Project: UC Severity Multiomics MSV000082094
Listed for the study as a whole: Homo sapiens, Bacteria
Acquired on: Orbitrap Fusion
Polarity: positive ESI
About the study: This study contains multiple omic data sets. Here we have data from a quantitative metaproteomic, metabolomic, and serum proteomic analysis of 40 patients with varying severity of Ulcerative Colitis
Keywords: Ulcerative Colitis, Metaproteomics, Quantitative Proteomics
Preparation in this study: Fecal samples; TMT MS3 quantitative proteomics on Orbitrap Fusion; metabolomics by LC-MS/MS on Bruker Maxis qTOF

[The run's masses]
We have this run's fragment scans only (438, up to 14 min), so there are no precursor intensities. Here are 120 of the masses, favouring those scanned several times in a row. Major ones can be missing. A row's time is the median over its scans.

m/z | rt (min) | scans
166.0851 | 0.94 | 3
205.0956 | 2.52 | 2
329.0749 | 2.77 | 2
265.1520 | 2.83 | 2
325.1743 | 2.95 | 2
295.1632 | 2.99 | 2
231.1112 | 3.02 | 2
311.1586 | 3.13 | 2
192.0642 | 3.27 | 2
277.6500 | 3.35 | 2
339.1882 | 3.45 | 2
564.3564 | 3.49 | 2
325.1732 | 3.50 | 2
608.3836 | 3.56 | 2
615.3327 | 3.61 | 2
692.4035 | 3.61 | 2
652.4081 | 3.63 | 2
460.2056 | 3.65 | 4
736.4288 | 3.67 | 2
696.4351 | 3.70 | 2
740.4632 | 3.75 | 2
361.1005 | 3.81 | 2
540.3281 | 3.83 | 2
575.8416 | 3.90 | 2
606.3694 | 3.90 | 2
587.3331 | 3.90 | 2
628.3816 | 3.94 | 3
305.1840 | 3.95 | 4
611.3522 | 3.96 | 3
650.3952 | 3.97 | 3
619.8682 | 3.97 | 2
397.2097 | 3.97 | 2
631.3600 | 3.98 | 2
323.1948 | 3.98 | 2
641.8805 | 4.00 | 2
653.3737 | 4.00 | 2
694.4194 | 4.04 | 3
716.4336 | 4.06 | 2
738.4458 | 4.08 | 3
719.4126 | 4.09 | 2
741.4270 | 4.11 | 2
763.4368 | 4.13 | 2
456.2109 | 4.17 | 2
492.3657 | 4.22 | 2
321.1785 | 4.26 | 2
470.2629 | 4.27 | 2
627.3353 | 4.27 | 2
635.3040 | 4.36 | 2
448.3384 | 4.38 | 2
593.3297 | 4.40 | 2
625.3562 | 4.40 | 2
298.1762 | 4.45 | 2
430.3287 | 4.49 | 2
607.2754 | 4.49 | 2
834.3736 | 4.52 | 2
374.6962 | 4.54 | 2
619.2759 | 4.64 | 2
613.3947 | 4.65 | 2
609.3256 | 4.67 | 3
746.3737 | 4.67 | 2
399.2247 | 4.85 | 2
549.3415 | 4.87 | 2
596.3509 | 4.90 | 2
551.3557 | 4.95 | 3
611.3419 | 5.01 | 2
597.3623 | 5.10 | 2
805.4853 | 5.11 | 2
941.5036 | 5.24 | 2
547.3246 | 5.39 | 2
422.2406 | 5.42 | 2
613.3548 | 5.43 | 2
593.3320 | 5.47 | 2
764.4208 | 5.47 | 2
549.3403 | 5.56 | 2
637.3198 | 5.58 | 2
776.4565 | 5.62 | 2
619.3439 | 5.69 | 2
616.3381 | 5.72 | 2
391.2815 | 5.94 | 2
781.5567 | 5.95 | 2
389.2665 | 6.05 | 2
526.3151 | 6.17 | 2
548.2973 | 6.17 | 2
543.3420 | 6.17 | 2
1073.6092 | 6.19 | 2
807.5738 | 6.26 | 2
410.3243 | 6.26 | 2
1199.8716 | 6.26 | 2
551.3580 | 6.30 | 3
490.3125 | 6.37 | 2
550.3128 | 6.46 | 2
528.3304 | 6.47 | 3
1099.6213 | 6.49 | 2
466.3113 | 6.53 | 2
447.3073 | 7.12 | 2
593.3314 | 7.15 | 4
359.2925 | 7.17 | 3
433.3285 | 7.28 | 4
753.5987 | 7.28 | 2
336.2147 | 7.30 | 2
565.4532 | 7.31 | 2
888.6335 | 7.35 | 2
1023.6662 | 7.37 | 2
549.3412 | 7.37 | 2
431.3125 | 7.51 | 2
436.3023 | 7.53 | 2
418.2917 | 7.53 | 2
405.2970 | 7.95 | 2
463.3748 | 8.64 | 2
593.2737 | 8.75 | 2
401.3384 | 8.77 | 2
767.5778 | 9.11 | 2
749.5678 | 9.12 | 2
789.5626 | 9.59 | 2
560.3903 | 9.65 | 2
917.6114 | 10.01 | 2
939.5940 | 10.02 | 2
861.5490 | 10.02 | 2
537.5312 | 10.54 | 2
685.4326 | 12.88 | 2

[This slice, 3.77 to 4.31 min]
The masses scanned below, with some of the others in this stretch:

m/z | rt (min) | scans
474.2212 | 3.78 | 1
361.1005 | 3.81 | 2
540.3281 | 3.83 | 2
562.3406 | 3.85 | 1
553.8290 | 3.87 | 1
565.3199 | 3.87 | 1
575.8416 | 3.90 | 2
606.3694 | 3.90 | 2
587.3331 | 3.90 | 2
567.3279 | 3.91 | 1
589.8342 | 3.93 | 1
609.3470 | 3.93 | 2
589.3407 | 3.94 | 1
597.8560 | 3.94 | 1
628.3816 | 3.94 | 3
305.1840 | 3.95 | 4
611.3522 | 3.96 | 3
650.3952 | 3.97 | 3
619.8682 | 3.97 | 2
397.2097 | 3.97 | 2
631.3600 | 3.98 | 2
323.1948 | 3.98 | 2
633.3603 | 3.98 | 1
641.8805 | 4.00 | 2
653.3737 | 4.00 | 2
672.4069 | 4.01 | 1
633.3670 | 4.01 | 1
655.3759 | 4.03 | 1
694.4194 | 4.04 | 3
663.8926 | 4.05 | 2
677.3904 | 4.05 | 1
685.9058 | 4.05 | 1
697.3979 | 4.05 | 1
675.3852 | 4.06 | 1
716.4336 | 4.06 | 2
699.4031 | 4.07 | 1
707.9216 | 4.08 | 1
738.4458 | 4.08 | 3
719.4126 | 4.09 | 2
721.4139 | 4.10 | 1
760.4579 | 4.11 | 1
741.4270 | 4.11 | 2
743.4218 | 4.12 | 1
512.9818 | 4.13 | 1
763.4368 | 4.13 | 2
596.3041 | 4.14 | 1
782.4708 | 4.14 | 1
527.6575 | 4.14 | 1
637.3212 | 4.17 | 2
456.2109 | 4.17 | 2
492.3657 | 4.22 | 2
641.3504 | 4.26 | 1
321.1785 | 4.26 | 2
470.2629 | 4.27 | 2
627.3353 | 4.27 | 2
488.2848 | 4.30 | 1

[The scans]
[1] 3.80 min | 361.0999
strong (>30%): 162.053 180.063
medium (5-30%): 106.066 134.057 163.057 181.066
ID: Assigned product ions: 162.053 C9H8NO2+, 106.066 C7H8N+. Likely formula C17H16N2O7 ([M+H]+, ion C17H17N2O7+).

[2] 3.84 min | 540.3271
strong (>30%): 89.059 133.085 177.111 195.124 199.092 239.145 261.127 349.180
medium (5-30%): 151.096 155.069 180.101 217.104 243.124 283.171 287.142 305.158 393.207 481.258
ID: By mass alone: 89.059 C4H9O2+. No confident formula. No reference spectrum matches.

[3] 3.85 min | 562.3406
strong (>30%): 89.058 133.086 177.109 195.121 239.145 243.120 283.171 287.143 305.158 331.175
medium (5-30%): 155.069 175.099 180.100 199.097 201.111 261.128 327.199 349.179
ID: By mass alone: 89.058 C4H9O2+. No confident formula. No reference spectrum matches.

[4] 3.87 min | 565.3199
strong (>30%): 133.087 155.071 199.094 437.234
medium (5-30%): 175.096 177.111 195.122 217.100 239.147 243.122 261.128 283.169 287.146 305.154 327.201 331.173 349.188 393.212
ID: No confident formula. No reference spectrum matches.

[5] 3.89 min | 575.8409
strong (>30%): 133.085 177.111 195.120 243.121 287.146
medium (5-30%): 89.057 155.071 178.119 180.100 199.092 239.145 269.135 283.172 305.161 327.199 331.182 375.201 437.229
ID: No confident formula. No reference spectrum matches.

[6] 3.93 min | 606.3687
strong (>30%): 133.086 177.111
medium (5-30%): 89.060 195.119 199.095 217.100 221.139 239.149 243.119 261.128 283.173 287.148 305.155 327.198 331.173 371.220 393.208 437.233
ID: By mass alone: 89.060 C4H9O2+. No confident formula. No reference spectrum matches.

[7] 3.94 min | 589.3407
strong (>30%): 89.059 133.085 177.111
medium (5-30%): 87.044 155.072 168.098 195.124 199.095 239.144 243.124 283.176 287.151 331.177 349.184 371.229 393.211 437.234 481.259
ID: By mass alone: 89.059 C4H9O2+, 87.044 C4H7O2+. No confident formula. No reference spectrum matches.

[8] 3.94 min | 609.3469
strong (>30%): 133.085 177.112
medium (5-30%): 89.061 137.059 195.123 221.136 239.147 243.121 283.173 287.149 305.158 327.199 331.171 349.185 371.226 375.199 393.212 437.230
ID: By mass alone: 89.061 C4H9O2+. No confident formula. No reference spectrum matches.

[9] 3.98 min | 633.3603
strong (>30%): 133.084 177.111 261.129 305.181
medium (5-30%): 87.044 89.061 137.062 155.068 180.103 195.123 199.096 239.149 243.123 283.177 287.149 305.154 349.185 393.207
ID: Tentative composition C29H50N6NaO8+. This ion alone may not settle the call.

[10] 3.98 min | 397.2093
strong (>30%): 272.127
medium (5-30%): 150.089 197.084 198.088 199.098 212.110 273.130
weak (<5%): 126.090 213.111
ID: Fragments: 272.127 C16H18NO3+, 150.089 C9H12NO+, 126.090 C7H12NO+. The ion is C23H29N2O4+.

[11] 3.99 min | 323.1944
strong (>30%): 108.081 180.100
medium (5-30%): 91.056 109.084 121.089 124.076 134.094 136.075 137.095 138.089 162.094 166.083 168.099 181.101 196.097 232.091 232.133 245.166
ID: Tentative composition C17H27N2O4+. This ion alone may not settle the call.

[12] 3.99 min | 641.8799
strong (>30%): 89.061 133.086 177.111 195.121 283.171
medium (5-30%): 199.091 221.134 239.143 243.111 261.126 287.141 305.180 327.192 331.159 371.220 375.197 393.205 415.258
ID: By mass alone: 89.061 C4H9O2+. No confident formula. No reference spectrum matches.

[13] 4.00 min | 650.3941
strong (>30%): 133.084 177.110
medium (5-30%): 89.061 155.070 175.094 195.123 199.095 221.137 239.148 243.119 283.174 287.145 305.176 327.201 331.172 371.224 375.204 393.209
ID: Tentative composition C28H60NO15+. A better scan would help confirm this.
Chance of each structure:
  COC(=O)CCOCCOCCOCCOCCOCCOCCOCCOCCOCCOCCOCCOCCO as [M+NH4]+ 0.25
  NOCCOCCOCCOCCOCCOCCOCCOCCOCCOCCOCCOCCOCCOCCO as [M+H]+ 0.12
  CC(=O)OCCOCCOCCOCCOCCOCCOCCOCCOCCOCCOCCOCCOCCO as [M+NH4]+ 0.04
  other 0.59

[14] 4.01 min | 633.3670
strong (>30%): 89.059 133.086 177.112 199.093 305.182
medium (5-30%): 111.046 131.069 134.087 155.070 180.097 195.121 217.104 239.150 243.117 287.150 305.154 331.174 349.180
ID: By mass alone: 89.059 C4H9O2+. No confident formula. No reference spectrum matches.

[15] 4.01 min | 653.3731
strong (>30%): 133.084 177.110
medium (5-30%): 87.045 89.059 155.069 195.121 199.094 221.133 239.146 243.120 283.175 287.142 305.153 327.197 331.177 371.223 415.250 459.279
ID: By mass alone: 89.059 C4H9O2+, 87.045 C4H7O2+. No confident formula. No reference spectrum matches.

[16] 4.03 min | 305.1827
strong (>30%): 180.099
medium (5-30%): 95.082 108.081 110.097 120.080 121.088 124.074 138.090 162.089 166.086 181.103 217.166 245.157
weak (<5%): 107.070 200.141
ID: Fragments: 138.090 C8H12NO+, 120.080 C8H10N+, 108.081 C7H10N+. Tentative composition C17H25N2O3+. Much of the strong signal is not assigned to this ion.

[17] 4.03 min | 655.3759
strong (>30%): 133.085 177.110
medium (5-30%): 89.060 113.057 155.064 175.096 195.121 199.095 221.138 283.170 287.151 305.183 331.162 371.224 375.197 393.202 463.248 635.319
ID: By mass alone: 89.060 C4H9O2+. No confident formula. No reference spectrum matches.

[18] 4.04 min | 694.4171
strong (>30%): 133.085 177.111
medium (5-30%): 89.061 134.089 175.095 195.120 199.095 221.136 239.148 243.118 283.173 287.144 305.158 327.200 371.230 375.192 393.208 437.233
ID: By mass alone: 89.061 C4H9O2+. No confident formula. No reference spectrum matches.

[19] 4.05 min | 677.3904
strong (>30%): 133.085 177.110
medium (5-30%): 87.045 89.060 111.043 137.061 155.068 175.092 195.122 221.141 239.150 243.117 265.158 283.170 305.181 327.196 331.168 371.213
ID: Tentative composition C32H53N8O8+. The call may need more than this one scan.

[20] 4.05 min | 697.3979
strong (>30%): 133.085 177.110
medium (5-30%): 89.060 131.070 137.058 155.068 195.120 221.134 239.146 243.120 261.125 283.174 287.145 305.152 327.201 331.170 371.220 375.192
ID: Tentative composition C33H61O15+. A better scan would help confirm this.

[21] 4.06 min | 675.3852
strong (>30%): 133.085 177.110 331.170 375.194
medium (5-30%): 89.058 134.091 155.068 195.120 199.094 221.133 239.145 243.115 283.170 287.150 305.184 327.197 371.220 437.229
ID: By mass alone: 89.058 C4H9O2+. No confident formula. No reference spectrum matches.

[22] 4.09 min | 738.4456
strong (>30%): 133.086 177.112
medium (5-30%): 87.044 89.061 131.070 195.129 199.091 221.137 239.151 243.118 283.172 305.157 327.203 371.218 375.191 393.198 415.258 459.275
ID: By mass alone: 89.061 C4H9O2+, 87.044 C4H7O2+. No confident formula. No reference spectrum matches.

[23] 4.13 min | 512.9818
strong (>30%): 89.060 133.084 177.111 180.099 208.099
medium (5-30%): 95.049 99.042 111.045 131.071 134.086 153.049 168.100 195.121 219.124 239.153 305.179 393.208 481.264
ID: By mass alone: 89.060 C4H9O2+. No confident formula. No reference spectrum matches.

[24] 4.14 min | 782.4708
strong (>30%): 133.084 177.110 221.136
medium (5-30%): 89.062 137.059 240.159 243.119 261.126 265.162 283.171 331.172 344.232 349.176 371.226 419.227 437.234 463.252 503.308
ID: Peaks explained: 419.227 C20H35O9+, 221.136 C10H21O5+, 177.110 C8H17O4+. Tentative composition C34H72NO18+.
Chance of each structure:
  NOCCOCCOCCOCCOCCOCCOCCOCCOCCOCCOCCOCCOCCOCCOCCOCCOCCO as [M+H]+ 0.21
  CC(=O)OCCOCCOCCOCCOCCOCCOCCOCCOCCOCCOCCOCCOCCOCCOCCOCCO as [M+NH4]+ 0.03
  other 0.76

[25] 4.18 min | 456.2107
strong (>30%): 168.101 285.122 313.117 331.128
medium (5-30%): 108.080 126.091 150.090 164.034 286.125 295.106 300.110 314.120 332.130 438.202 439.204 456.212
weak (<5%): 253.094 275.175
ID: Mass differences fit H2O to 438.202. Fragment formulas: 331.128 C17H19N2O5+, 313.117 C17H17N2O4+, 285.122 C16H17N2O3+, 168.101 C9H14NO2+. Likely formula C24H29N3O6 ([M+H]+, ion C24H30N3O6+).

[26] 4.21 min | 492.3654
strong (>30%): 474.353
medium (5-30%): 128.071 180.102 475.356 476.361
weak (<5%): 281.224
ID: Mass differences fit H2O to 474.353. Fragments: 474.353 C29H48NO4+, 128.071 C6H10NO2+. Likely formula C29H49NO5 ([M+H]+, ion C29H50NO5+). Likely class: Steroids and steroid derivatives.

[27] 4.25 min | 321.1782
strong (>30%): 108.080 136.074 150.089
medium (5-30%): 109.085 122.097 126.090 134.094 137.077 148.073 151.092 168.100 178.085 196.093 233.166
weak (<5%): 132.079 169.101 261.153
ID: Likely formula C17H24N2O4 ([M+H]+, ion C17H25N2O4+).

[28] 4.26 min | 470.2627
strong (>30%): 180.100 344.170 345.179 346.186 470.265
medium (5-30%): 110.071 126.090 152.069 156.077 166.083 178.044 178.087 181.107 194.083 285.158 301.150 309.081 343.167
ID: Tentative composition C26H36N3O5+. A better scan would help confirm this.

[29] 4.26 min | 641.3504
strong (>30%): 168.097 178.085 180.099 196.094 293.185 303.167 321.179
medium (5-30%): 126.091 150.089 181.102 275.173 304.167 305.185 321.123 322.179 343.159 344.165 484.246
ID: Elutes with scan 27, and the two masses fit one molecule, C17H24N2O4, as [M+H]+ there and [2M+H]+ here. The ion is then C34H49N4O8+.

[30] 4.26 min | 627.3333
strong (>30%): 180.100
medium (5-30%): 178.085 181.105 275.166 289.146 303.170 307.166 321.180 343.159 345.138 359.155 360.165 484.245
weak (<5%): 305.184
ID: Tentative composition C33H47N4O8+. This ion alone may not settle the call.

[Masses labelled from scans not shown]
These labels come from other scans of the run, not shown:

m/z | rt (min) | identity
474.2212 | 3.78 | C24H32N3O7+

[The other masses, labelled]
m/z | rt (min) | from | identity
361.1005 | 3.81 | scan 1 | probably C17H16N2O7 [M+H]+
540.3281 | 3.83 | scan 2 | unknown
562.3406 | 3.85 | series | probably an ethoxylated polymer, in a series 44.026 Da apart in neutral mass
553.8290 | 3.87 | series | probably an ethoxylated polymer, in a series 44.026 Da apart in neutral mass
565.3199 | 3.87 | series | probably an ethoxylated polymer, in a series 44.026 Da apart in neutral mass
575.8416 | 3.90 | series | probably an ethoxylated polymer, in a series 44.026 Da apart in neutral mass
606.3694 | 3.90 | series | probably an ethoxylated polymer, in a series 44.026 Da apart in neutral mass
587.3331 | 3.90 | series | probably an ethoxylated polymer, in a series 44.026 Da apart in neutral mass
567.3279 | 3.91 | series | probably an ethoxylated polymer, in a series 44.026 Da apart in neutral mass
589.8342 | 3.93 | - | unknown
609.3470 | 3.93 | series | probably an ethoxylated polymer, in a series 44.026 Da apart in neutral mass
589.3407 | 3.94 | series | probably an ethoxylated polymer, in a series 44.026 Da apart in neutral mass
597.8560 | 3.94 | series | probably an ethoxylated polymer, in a series 44.026 Da apart in neutral mass
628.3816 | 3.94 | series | probably an ethoxylated polymer, in a series 44.026 Da apart in neutral mass
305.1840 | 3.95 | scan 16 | tentatively C17H25N2O3+ (the spectrum may be mixed)
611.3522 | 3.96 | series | probably an ethoxylated polymer, in a series 44.026 Da apart in neutral mass
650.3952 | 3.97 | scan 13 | tentatively C28H60NO15+, in a PEG-type series, so probably a contaminant
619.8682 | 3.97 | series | probably an ethoxylated polymer, in a series 44.026 Da apart in neutral mass
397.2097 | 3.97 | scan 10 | C23H29N2O4+
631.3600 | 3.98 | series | probably an ethoxylated polymer, in a series 44.026 Da apart in neutral mass
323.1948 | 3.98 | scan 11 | tentatively C17H27N2O4+
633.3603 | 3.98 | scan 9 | tentatively C29H50N6NaO8+
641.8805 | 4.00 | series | probably an ethoxylated polymer, in a series 44.026 Da apart in neutral mass
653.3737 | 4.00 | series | probably an ethoxylated polymer, in a series 44.026 Da apart in neutral mass
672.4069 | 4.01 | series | probably an ethoxylated polymer, in a series 44.026 Da apart in neutral mass
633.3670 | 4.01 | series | probably an ethoxylated polymer, in a series 44.026 Da apart in neutral mass
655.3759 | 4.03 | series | probably an ethoxylated polymer, in a series 44.026 Da apart in neutral mass
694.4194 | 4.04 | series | probably an ethoxylated polymer, in a series 44.026 Da apart in neutral mass
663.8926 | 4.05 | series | probably an ethoxylated polymer, in a series 44.026 Da apart in neutral mass
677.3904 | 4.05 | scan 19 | tentatively C32H53N8O8+
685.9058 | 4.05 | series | probably an ethoxylated polymer, in a series 44.026 Da apart in neutral mass
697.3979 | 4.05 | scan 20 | tentatively C33H61O15+, in a PEG-type series, so probably a contaminant
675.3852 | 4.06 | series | probably an ethoxylated polymer, in a series 44.026 Da apart in neutral mass
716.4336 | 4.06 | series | probably an ethoxylated polymer, in a series 44.026 Da apart in neutral mass
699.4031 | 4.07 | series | probably an ethoxylated polymer, in a series 44.026 Da apart in neutral mass
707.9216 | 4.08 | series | probably an ethoxylated polymer, in a series 44.026 Da apart in neutral mass
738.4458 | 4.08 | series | probably an ethoxylated polymer, in a series 44.026 Da apart in neutral mass
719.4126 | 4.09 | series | probably an ethoxylated polymer, in a series 44.026 Da apart in neutral mass
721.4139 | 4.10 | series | probably an ethoxylated polymer, in a series 44.026 Da apart in neutral mass
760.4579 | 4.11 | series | probably an ethoxylated polymer, in a series 44.026 Da apart in neutral mass
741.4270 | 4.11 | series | probably an ethoxylated polymer, in a series 44.026 Da apart in neutral mass
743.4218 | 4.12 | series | probably an ethoxylated polymer, in a series 44.026 Da apart in neutral mass
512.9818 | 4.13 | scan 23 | unknown
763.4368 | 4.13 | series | probably an ethoxylated polymer, in a series 44.026 Da apart in neutral mass
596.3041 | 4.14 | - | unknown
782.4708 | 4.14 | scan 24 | tentatively C34H72NO18+, in a PEG-type series, so probably a contaminant
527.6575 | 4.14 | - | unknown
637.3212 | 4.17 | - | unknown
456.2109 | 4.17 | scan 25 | probably C24H29N3O6 [M+H]+
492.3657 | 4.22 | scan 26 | probably C29H49NO5 [M+H]+
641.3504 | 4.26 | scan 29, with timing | probably [2M+H]+ of the molecule that gives 321.1785 (C17H24N2O4)
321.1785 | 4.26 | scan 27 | probably C17H24N2O4 [M+H]+
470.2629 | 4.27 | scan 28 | tentatively C26H36N3O5+
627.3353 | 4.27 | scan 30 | tentatively C33H47N4O8+
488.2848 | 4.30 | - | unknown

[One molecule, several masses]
- At 4.26 min, 2 masses probably come from one molecule, C17H24N2O4: 321.1785 [M+H]+ and 641.3504 [2M+H]+.